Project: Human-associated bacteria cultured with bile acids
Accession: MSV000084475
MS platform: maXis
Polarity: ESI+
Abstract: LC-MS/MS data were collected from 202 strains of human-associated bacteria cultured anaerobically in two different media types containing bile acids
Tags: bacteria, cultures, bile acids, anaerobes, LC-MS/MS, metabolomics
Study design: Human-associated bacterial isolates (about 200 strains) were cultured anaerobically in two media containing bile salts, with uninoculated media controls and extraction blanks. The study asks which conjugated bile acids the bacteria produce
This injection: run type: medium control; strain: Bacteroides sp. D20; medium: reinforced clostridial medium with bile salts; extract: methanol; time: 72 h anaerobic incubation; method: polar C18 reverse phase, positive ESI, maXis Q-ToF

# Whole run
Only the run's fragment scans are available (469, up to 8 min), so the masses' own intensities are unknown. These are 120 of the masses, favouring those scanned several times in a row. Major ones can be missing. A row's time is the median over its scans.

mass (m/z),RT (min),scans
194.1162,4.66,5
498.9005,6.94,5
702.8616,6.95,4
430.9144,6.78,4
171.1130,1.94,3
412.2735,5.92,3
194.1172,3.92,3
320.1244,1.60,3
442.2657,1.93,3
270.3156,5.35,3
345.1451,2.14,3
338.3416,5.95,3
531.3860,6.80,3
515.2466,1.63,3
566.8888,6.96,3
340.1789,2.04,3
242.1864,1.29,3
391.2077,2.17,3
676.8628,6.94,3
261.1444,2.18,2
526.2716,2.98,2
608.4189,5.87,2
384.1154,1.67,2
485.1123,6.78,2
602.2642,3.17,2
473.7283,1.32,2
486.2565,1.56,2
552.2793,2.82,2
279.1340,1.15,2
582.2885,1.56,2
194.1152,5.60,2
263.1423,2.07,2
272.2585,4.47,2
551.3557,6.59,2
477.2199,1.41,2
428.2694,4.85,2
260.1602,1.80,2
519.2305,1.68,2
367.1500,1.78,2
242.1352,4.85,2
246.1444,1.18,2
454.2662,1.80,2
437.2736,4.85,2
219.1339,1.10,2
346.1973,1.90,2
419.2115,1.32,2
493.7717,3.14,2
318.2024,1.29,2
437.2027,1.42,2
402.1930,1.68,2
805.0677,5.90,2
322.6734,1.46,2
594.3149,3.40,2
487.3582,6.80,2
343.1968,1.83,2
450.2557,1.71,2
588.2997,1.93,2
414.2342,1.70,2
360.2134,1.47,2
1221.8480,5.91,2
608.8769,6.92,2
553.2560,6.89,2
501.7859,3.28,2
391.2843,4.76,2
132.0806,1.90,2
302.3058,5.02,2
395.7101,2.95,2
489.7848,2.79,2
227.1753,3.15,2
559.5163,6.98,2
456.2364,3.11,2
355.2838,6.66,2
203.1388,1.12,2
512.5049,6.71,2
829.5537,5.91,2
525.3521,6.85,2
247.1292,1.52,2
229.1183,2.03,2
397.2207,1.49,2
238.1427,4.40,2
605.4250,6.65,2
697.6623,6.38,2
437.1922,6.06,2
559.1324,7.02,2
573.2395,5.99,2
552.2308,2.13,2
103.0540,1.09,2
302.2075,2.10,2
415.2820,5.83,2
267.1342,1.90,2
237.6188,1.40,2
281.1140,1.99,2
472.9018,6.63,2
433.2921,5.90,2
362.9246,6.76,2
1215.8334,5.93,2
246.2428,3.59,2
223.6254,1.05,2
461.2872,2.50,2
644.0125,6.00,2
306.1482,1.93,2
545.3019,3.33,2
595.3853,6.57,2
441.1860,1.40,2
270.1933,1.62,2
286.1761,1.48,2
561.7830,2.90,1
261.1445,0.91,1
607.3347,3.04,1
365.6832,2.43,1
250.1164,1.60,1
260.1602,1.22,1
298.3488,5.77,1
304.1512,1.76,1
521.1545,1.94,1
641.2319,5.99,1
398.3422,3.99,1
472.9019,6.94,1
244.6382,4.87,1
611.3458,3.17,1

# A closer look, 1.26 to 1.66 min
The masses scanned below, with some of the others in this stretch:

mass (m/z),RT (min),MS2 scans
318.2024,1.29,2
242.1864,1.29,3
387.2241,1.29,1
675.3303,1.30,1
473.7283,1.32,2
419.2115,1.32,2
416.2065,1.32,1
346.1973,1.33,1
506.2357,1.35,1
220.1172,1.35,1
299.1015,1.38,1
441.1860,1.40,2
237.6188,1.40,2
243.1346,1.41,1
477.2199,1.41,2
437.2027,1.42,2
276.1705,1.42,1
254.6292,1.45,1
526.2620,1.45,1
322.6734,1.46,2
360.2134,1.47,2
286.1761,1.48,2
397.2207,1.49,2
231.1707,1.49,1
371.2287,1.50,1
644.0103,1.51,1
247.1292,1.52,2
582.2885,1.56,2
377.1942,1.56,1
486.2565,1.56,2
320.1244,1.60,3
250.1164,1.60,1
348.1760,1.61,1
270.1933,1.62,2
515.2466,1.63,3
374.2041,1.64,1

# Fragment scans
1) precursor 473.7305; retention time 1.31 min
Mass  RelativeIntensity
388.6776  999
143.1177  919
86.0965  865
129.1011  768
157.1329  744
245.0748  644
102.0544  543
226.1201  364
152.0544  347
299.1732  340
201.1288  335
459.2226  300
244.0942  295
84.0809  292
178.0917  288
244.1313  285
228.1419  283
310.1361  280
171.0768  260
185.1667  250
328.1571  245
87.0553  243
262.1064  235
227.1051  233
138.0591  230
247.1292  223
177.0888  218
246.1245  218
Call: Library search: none. No confident formula. By mass alone: 102.0544 C4H8NO2+, 87.0553 C3H7N2O+, 86.0965 C5H12N+, 84.0809 C5H10N+.

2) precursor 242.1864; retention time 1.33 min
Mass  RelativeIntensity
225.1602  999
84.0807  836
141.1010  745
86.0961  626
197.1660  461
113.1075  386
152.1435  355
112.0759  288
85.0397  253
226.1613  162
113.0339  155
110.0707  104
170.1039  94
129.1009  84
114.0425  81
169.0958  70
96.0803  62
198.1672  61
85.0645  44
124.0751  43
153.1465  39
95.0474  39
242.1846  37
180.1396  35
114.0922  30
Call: C12H24N3O2+; most likely C12H23N3O2 as [M+H]+. No structure assigned. Estimated probability 0.72.
Peaks: 242.1846 = C12H24N3O2+ (precursor); 225.1602 = C12H21N2O2+ (loss of NH3); 197.1660 = C11H21N2O+ (loss of CH3NO); 152.1435 = C10H18N+ (loss of C2H6N2O2); 124.0751 = C7H10NO+ (loss of C5H14N2O); 113.1075 = C6H13N2+ (loss of C6H11NO2); 113.0339 = C4H5N2O2+ (loss of C8H19N); 112.0759 = C6H10NO+ (loss of C6H14N2O); 110.0707 = C5H8N3+ (loss of C7H16O2); 96.0803 = C6H10N+ (loss of C6H14N2O2); 86.0961 = C5H12N+ (loss of C7H12N2O2); 85.0645 = C5H9O+ (loss of C7H15N3O); 85.0397 = C3H5N2O+ (loss of C9H19NO); 84.0807 = C5H10N+ (loss of C7H14N2O2)
Ranked candidates for C12H23N3O2 [M+H]+: 3-(4-aminobutyl)-6-(2-methylpropyl)piperazine-2,5-dione, CC(C)CC1NC(=O)C(CCCCN)NC1=O, p=0.40; 3-(4-aminobutyl)-6-[(2S)-butan-2-yl]piperazine-2,5-dione, CCC(C)C1NC(=O)C(CCCCN)NC1=O (in silico), p=0.10; none of these, p=0.50

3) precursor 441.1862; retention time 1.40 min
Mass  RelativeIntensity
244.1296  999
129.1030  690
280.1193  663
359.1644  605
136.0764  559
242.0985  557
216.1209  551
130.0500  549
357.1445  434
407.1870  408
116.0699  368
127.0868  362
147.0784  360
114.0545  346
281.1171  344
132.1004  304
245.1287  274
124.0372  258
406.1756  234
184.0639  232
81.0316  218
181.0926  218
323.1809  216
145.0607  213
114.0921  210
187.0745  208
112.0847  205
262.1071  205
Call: C20H29N2O9+; most likely C20H28N2O9 as [M+H]+. No structure assigned. Estimated probability 0.88. Class: Carboxylic acids and derivatives. A better scan would help confirm this.
Peaks: 406.1756 = C20H26N2O7+•; 357.1445 = C19H21N2O5+; 281.1171 = C18H17O3+; 280.1193 = C14H18NO5+ (loss of C6H11NO4); 262.1071 = C14H16NO4+ (loss of C6H13NO5); 245.1287 = C14H17N2O2+ (loss of C6H12O7); 187.0745 = C12H11O2+; 184.0639 = C11H8N2O+•; 145.0607 = C5H9N2O3+; 136.0764 = C8H10NO+; 130.0500 = C5H8NO3+; 129.1030 = C6H13N2O+; 127.0868 = C6H11N2O+; 116.0699 = C5H10NO2+; 114.0921 = C6H12NO+; 114.0545 = C5H8NO2+
Ranked candidates for C20H28N2O9 [M+H]+: O=C(CNC(Cc1ccc(O)cc1)C(=O)N1CCCC1C(=O)O)C(O)C(O)C(O)CO (in silico), p=0.06; O=C(O)C1CCCN1C(=O)C(Cc1ccc(O)cc1)NCC1(O)OC(CO)C(O)C1O (in silico), p=0.05; none of these, p=0.89

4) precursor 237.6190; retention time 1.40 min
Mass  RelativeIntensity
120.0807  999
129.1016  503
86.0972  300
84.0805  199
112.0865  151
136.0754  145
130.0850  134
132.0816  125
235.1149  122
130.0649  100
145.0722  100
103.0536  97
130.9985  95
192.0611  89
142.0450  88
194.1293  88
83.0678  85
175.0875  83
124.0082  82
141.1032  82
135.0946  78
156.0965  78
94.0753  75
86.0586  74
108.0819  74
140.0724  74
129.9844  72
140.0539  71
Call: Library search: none. No confident formula.

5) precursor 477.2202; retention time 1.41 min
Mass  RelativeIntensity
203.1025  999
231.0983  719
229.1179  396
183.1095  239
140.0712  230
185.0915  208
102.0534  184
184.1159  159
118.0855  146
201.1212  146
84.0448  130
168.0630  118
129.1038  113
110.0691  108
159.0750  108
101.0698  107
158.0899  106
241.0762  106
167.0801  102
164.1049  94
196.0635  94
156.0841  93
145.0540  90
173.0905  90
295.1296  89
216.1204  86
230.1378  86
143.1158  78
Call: Probably not a sample metabolite as such: magnesium adduct ion, MgC15H39N3O10S+. Estimated probability 0.54.

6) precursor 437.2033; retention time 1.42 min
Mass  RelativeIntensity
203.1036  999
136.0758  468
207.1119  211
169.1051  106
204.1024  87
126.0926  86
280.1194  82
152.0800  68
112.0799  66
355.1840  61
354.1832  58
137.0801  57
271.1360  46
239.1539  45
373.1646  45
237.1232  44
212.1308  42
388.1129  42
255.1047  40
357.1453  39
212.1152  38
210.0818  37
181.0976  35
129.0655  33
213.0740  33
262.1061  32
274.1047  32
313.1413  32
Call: Tentative composition C20H29N4O7+. A better scan would help confirm this. Estimated probability 0.77.
Peaks: 280.1194 = C14H18NO5+ (loss of C6H11N3O2); 239.1539 = C16H19N2+ (loss of C4H10N2O7); 237.1232 = C12H17N2O3+; 207.1119 = C11H15N2O2+; 204.1024 = C12H14NO2+; 203.1036 = C8H15N2O4+; 136.0758 = C8H10NO+

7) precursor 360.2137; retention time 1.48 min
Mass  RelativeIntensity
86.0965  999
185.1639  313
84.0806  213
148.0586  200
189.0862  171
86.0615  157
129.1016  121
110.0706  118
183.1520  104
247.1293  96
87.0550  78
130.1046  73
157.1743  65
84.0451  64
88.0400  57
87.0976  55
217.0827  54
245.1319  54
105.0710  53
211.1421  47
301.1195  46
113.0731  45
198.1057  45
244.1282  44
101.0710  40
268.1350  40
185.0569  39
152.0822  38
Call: C16H30N3O6+; most likely C16H29N3O6 as [M+H]+. No structure assigned. Estimated probability 0.77.
Peaks: 247.1293 = C10H19N2O5+ (loss of C6H11NO); 244.1282 = C10H18N3O4+ (loss of C6H12O2); 217.0827 = C8H13N2O5+ (loss of C8H17NO); 189.0862 = C7H13N2O4+ (loss of C9H17NO2); 185.1639 = C10H21N2O+ (loss of C6H9NO5); 129.1016 = C6H13N2O+; 110.0706 = C5H8N3+; 101.0710 = C4H9N2O+; 88.0400 = C3H6NO2+; 87.0550 = C3H7N2O+; 86.0965 = C5H12N+; 84.0806 = C5H10N+; 84.0451 = C4H6NO+
Ranked candidates for C16H29N3O6 [M+H]+: Leu-Asp-Leu, CC(C)CC(N)C(=O)NC(CC(=O)O)C(=O)NC(CC(C)C)C(=O)O, p=0.14; Ile-Val-Glu, CCC(C)C(N)C(=O)NC(C(=O)NC(CCC(=O)O)C(=O)O)C(C)C, p=0.11; Leu-Val-Glu, CC(C)CC(N)C(=O)NC(C(=O)NC(CCC(=O)O)C(=O)O)C(C)C, p=0.05; Val-Ile-Glu, CCC(C)C(NC(=O)C(N)C(C)C)C(=O)NC(CCC(=O)O)C(=O)O, p=0.05; none of these, p=0.65

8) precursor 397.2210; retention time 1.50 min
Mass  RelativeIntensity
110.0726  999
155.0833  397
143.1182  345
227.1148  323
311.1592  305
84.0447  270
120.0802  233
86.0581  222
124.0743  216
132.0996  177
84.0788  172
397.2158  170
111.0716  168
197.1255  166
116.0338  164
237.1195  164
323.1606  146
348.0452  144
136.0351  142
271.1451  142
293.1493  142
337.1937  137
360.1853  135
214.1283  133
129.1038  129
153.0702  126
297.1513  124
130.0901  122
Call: Tentative composition C17H29N6O5+. A better scan would help confirm this. Estimated probability 0.63.
Peaks: 397.2158 = C17H29N6O5+ (precursor); 311.1592 = C15H23N2O5+ (loss of C2H6N4); 237.1195 = C7H17N4O5+ (loss of C10H12N2); 227.1148 = C9H15N4O3+ (loss of C8H14N2O2); 197.1255 = C5H17N4O4+; 153.0702 = C12H9+; 143.1182 = C7H15N2O+; 124.0743 = C5H8N4+•; 120.0802 = C8H10N+; 116.0338 = C4H6NO3+; 84.0447 = C4H6NO+

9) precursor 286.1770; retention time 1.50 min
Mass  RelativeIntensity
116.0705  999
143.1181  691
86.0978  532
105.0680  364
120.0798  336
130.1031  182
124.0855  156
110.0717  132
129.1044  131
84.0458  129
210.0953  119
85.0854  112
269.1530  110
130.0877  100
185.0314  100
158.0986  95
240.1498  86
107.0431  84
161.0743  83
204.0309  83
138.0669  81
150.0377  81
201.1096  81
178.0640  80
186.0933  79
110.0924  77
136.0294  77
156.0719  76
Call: Tentative composition C13H24N3O4+. Estimated probability 0.56. Class: Carboxylic acids and derivatives.
Peaks: 143.1181 = C7H15N2O+ (loss of C6H9NO3); 138.0669 = C6H8N3O+ (loss of C7H16O3); 120.0798 = C8H10N+ (loss of C5H14N2O4); 116.0705 = C5H10NO2+ (loss of C8H14N2O2); 110.0717 = C5H8N3+ (loss of C8H16O4)
Ranked candidates for C13H23N3O4 [M+H]+: CC(C)CC(N)C(=O)NCC(=O)N1CCCC1C(=O)O, p=0.32; Gly-Leu-Pro, CC(C)CC(NC(=O)CN)C(=O)N1CCCC1C(=O)O, p=0.07; Gly-Ile-Pro, CCC(C)C(NC(=O)CN)C(=O)N1CCCC1C(=O)O, p=0.04; none of these, p=0.57

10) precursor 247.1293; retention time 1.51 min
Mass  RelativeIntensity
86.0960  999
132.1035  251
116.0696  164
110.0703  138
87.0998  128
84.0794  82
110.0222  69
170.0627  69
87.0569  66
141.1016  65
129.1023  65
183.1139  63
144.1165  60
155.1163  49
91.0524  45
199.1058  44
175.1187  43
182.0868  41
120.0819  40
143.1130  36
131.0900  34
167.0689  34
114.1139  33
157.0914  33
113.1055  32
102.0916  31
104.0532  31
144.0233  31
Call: C10H19N2O5+; most likely C10H18N2O5 as [M+H]+. No structure assigned. Estimated probability 0.79. Class: Carboxylic acids and derivatives.
Peaks: 141.1016 = C7H13N2O+ (loss of C3H6O4); 129.1023 = C6H13N2O+ (loss of C4H6O4); 116.0696 = C5H10NO2+ (loss of C5H9NO3); 86.0960 = C5H12N+ (loss of C5H7NO5)
Ranked candidates for C10H18N2O5 [M+H]+: Asp-Ile, CCC(C)C(NC(=O)C(N)CC(=O)O)C(=O)O, p=0.06; Leu-Asp, CC(C)CC(N)C(=O)NC(CC(=O)O)C(=O)O, p=0.04; aspartylleucine, CC(C)CC(NC(=O)C(N)CC(=O)O)C(=O)O, p=0.03; none of these, p=0.87

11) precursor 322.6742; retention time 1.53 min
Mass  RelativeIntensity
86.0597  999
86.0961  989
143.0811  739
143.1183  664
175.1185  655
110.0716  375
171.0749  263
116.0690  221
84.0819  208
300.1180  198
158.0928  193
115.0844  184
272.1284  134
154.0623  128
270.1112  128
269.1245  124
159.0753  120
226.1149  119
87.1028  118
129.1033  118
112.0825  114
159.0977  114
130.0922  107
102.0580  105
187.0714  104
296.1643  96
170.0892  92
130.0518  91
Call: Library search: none. No confident formula. By mass alone: 86.0961 C5H12N+, 86.0597 C4H8NO+.

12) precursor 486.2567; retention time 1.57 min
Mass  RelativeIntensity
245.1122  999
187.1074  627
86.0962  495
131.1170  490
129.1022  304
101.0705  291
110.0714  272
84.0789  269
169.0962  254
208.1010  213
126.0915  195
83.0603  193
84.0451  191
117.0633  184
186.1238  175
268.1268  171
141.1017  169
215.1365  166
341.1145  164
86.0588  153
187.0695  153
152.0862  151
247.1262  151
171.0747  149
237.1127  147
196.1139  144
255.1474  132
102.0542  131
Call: Tentative composition C21H36N5O8+. A better scan would help confirm this. Estimated probability 0.71.
Peaks: 245.1122 = C10H17N2O5+; 187.1074 = C8H15N2O3+; 187.0695 = C5H9N5O3+•; 186.1238 = C8H16N3O2+; 171.0747 = C5H9N5O2+•; 141.1017 = C7H13N2O+; 131.1170 = C6H15N2O+; 129.1022 = C6H13N2O+; 126.0915 = C7H12NO+; 110.0714 = C5H8N3+; 102.0542 = C4H8NO2+; 101.0705 = C4H9N2O+; 86.0962 = C5H12N+; 84.0451 = C4H6NO+; 83.0603 = C4H7N2+

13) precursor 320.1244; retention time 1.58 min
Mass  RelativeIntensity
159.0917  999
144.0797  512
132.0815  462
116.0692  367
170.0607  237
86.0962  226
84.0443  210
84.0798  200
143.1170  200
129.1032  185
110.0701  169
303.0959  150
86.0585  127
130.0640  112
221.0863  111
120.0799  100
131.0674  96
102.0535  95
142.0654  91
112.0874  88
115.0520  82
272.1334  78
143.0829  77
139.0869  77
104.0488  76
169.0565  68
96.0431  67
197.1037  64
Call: [M+H]+ of C15H17N3O5; probably Tryptophyl-Aspartate, NC(Cc1c[nH]c2ccccc12)C(=O)NC(CC(=O)O)C(=O)O or a near isomer. Estimated probability 0.72. Class: Carboxylic acids and derivatives.
Peaks: 303.0959 = C15H15N2O5+ (loss of NH3); 170.0607 = C11H8NO+ (loss of C4H10N2O4); 159.0917 = C10H11N2+ (loss of C5H7NO5); 142.0654 = C10H8N+ (loss of C5H10N2O5); 139.0869 = C7H11N2O+ (loss of C8H7NO4); 132.0815 = C9H10N+ (loss of C6H8N2O5); 129.1032 = C6H13N2O+ (loss of C9H5NO4); 120.0799 = C8H10N+; 112.0874 = C5H10N3+; 104.0488 = C7H6N+; 86.0962 = C5H12N+; 84.0798 = C5H10N+; 84.0443 = C4H6NO+

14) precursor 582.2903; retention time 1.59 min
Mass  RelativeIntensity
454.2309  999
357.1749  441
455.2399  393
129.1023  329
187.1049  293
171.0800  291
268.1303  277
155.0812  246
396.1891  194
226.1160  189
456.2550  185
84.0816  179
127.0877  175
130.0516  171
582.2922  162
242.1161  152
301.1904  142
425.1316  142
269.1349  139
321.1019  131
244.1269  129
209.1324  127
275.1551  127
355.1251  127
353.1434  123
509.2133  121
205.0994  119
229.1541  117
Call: Tentative composition C25H40N7O9+. A better scan would help confirm this. Estimated probability 0.57.
Peaks: 582.2922 = C25H40N7O9+ (precursor); 509.2133 = C22H31N5O9+•; 456.2550 = C19H34N7O6+ (loss of C6H6O3); 454.2309 = C20H32N5O7+ (loss of C5H8N2O2); 425.1316 = C17H21N4O9+ (loss of C8H19N3); 355.1251 = C14H19N4O7+; 321.1019 = C8H15N7O7+•; 301.1904 = C18H25N2O2+; 275.1551 = C19H19N2+; 244.1269 = C8H16N6O3+•; 229.1541 = C11H21N2O3+; 209.1324 = C16H17+; 171.0800 = C12H11O+; 155.0812 = C7H11N2O2+; 130.0516 = C8H6N2+•; 129.1023 = C6H13N2O+; 84.0816 = C5H10N+

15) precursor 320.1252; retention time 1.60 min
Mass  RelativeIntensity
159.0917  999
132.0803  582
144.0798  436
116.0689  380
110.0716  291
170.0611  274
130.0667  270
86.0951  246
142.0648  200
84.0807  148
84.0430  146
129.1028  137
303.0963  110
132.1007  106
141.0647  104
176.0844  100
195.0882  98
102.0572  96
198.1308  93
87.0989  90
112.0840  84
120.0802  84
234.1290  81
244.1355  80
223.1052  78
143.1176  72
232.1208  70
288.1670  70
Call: [M+H]+ of C15H17N3O5; probably Tryptophyl-Aspartate, NC(Cc1c[nH]c2ccccc12)C(=O)NC(CC(=O)O)C(=O)O or a near isomer. Estimated probability 0.72. Class: Carboxylic acids and derivatives.
Peaks: 303.0963 = C15H15N2O5+ (loss of NH3); 159.0917 = C10H11N2+ (loss of C5H7NO5); 144.0798 = C10H10N+ (loss of C5H8N2O5); 142.0648 = C10H8N+ (loss of C5H10N2O5); 132.0803 = C9H10N+ (loss of C6H8N2O5); 129.1028 = C6H13N2O+ (loss of C9H5NO4); 120.0802 = C8H10N+; 110.0716 = C5H8N3+; 84.0807 = C5H10N+

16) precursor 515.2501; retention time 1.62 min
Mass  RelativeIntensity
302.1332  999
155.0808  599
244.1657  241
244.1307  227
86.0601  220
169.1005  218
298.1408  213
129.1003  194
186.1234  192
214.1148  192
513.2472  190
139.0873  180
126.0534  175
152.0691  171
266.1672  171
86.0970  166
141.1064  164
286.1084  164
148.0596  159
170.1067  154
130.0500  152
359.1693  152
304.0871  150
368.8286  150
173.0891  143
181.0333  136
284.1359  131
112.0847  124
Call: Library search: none. No confident formula. By mass alone: 169.1005 C13H13+, 139.0873 C7H11N2O+, 130.0500 C5H8NO3+, 86.0970 C5H12N+, 86.0601 C4H8NO+.

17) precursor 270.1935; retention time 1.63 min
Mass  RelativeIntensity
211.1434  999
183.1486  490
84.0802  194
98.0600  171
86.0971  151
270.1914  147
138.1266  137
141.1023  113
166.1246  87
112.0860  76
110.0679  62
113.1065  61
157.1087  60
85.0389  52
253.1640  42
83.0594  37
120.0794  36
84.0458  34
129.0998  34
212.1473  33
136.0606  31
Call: Tentatively cyclo(L-Leu-Arg), CC(C)CC1NC(=O)C(CCCNC(=N)N)NC1=O or a related isomer (C12H23N5O2, [M+H]+). Estimated probability 0.51. Class: Carboxylic acids and derivatives.
Peaks: 270.1914 = C12H24N5O2+ (precursor); 211.1434 = C11H19N2O2+ (loss of CH5N3); 183.1486 = C10H19N2O+ (loss of C2H5N3O); 157.1087 = C6H13N4O+ (loss of C6H11NO); 141.1023 = C7H13N2O+ (loss of C5H11N3O); 113.1065 = C6H13N2+ (loss of C6H11N3O2); 112.0860 = C5H10N3+ (loss of C7H14N2O2); 98.0600 = C5H8NO+ (loss of C7H16N4O); 86.0971 = C5H12N+ (loss of C7H12N4O2); 85.0389 = C3H5N2O+ (loss of C9H19N3O); 84.0802 = C5H10N+ (loss of C7H14N4O2)
Ranked candidates for C12H23N5O2 [M+H]+: cyclo(L-Leu-Arg), CC(C)CC1NC(=O)C(CCCNC(=N)N)NC1=O, p=0.44; CCC(C)C1NC(=O)C(CCCNC(=N)N)NC1=O (in silico), p=0.07; none of these, p=0.49

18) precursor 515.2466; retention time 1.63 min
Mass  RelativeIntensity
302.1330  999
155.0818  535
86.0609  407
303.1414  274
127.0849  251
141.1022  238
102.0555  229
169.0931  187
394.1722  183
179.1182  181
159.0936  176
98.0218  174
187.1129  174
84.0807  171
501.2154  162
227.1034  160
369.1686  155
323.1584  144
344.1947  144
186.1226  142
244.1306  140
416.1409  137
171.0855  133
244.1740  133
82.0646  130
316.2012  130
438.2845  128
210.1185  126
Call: C21H35N6O9+; most likely C21H34N6O9 as [M+H]+. No structure assigned. A better scan would help confirm this. Estimated probability 0.87.
Peaks: 416.1409 = C15H22N5O9+ (loss of C6H13N); 394.1722 = C17H24N5O6+ (loss of C4H11NO3); 316.2012 = C18H26N3O2+ (loss of C3H9N3O7); 210.1185 = C5H16N5O4+; 179.1182 = C10H15N2O+; 155.0818 = C7H11N2O2+; 141.1022 = C7H13N2O+; 102.0555 = C4H8NO2+; 86.0609 = C4H8NO+; 84.0807 = C5H10N+; 82.0646 = C5H8N+
Ranked candidates for C21H34N6O9 [M+H]+: CC(C)C(NC(=O)C(N)CC(N)=O)C(=O)N1CCCC1C(=O)NCC(=O)NC(CCC(=O)O)C(=O)O (in silico), p=0.11; none of these, p=0.89

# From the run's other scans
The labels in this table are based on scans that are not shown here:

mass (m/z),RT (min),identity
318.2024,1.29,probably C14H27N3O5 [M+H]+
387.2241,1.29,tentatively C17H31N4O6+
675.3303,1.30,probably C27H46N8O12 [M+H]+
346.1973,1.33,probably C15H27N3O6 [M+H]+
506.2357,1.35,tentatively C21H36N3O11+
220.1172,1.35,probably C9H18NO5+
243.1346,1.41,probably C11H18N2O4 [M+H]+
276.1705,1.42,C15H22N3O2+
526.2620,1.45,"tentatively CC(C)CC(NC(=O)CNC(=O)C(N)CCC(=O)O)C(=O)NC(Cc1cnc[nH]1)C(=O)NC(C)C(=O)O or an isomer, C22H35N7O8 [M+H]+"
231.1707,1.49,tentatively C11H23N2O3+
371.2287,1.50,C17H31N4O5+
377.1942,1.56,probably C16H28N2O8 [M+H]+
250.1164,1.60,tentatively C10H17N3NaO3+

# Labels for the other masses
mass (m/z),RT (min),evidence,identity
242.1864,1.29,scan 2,probably C12H23N3O2 [M+H]+
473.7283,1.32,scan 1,unassigned
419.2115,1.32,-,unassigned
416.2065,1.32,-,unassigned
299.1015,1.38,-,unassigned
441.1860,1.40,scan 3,probably C20H28N2O9 [M+H]+
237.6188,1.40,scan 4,unassigned
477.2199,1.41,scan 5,probably a magnesium adduct ion
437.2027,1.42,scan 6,tentatively C20H29N4O7+
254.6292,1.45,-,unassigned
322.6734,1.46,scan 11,unassigned
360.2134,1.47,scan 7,probably C16H29N3O6 [M+H]+
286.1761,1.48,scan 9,tentatively C13H24N3O4+
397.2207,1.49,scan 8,tentatively C17H29N6O5+
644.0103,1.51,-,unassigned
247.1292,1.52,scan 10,probably C10H18N2O5 [M+H]+
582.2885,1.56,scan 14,tentatively C25H40N7O9+
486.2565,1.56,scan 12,tentatively C21H36N5O8+
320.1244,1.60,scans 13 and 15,"likely Tryptophyl-Aspartate or an isomer, C15H17N3O5 [M+H]+"
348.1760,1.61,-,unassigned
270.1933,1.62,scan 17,"tentatively cyclo(L-Leu-Arg) or an isomer, C12H23N5O2 [M+H]+"
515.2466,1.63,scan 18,probably C21H34N6O9 [M+H]+
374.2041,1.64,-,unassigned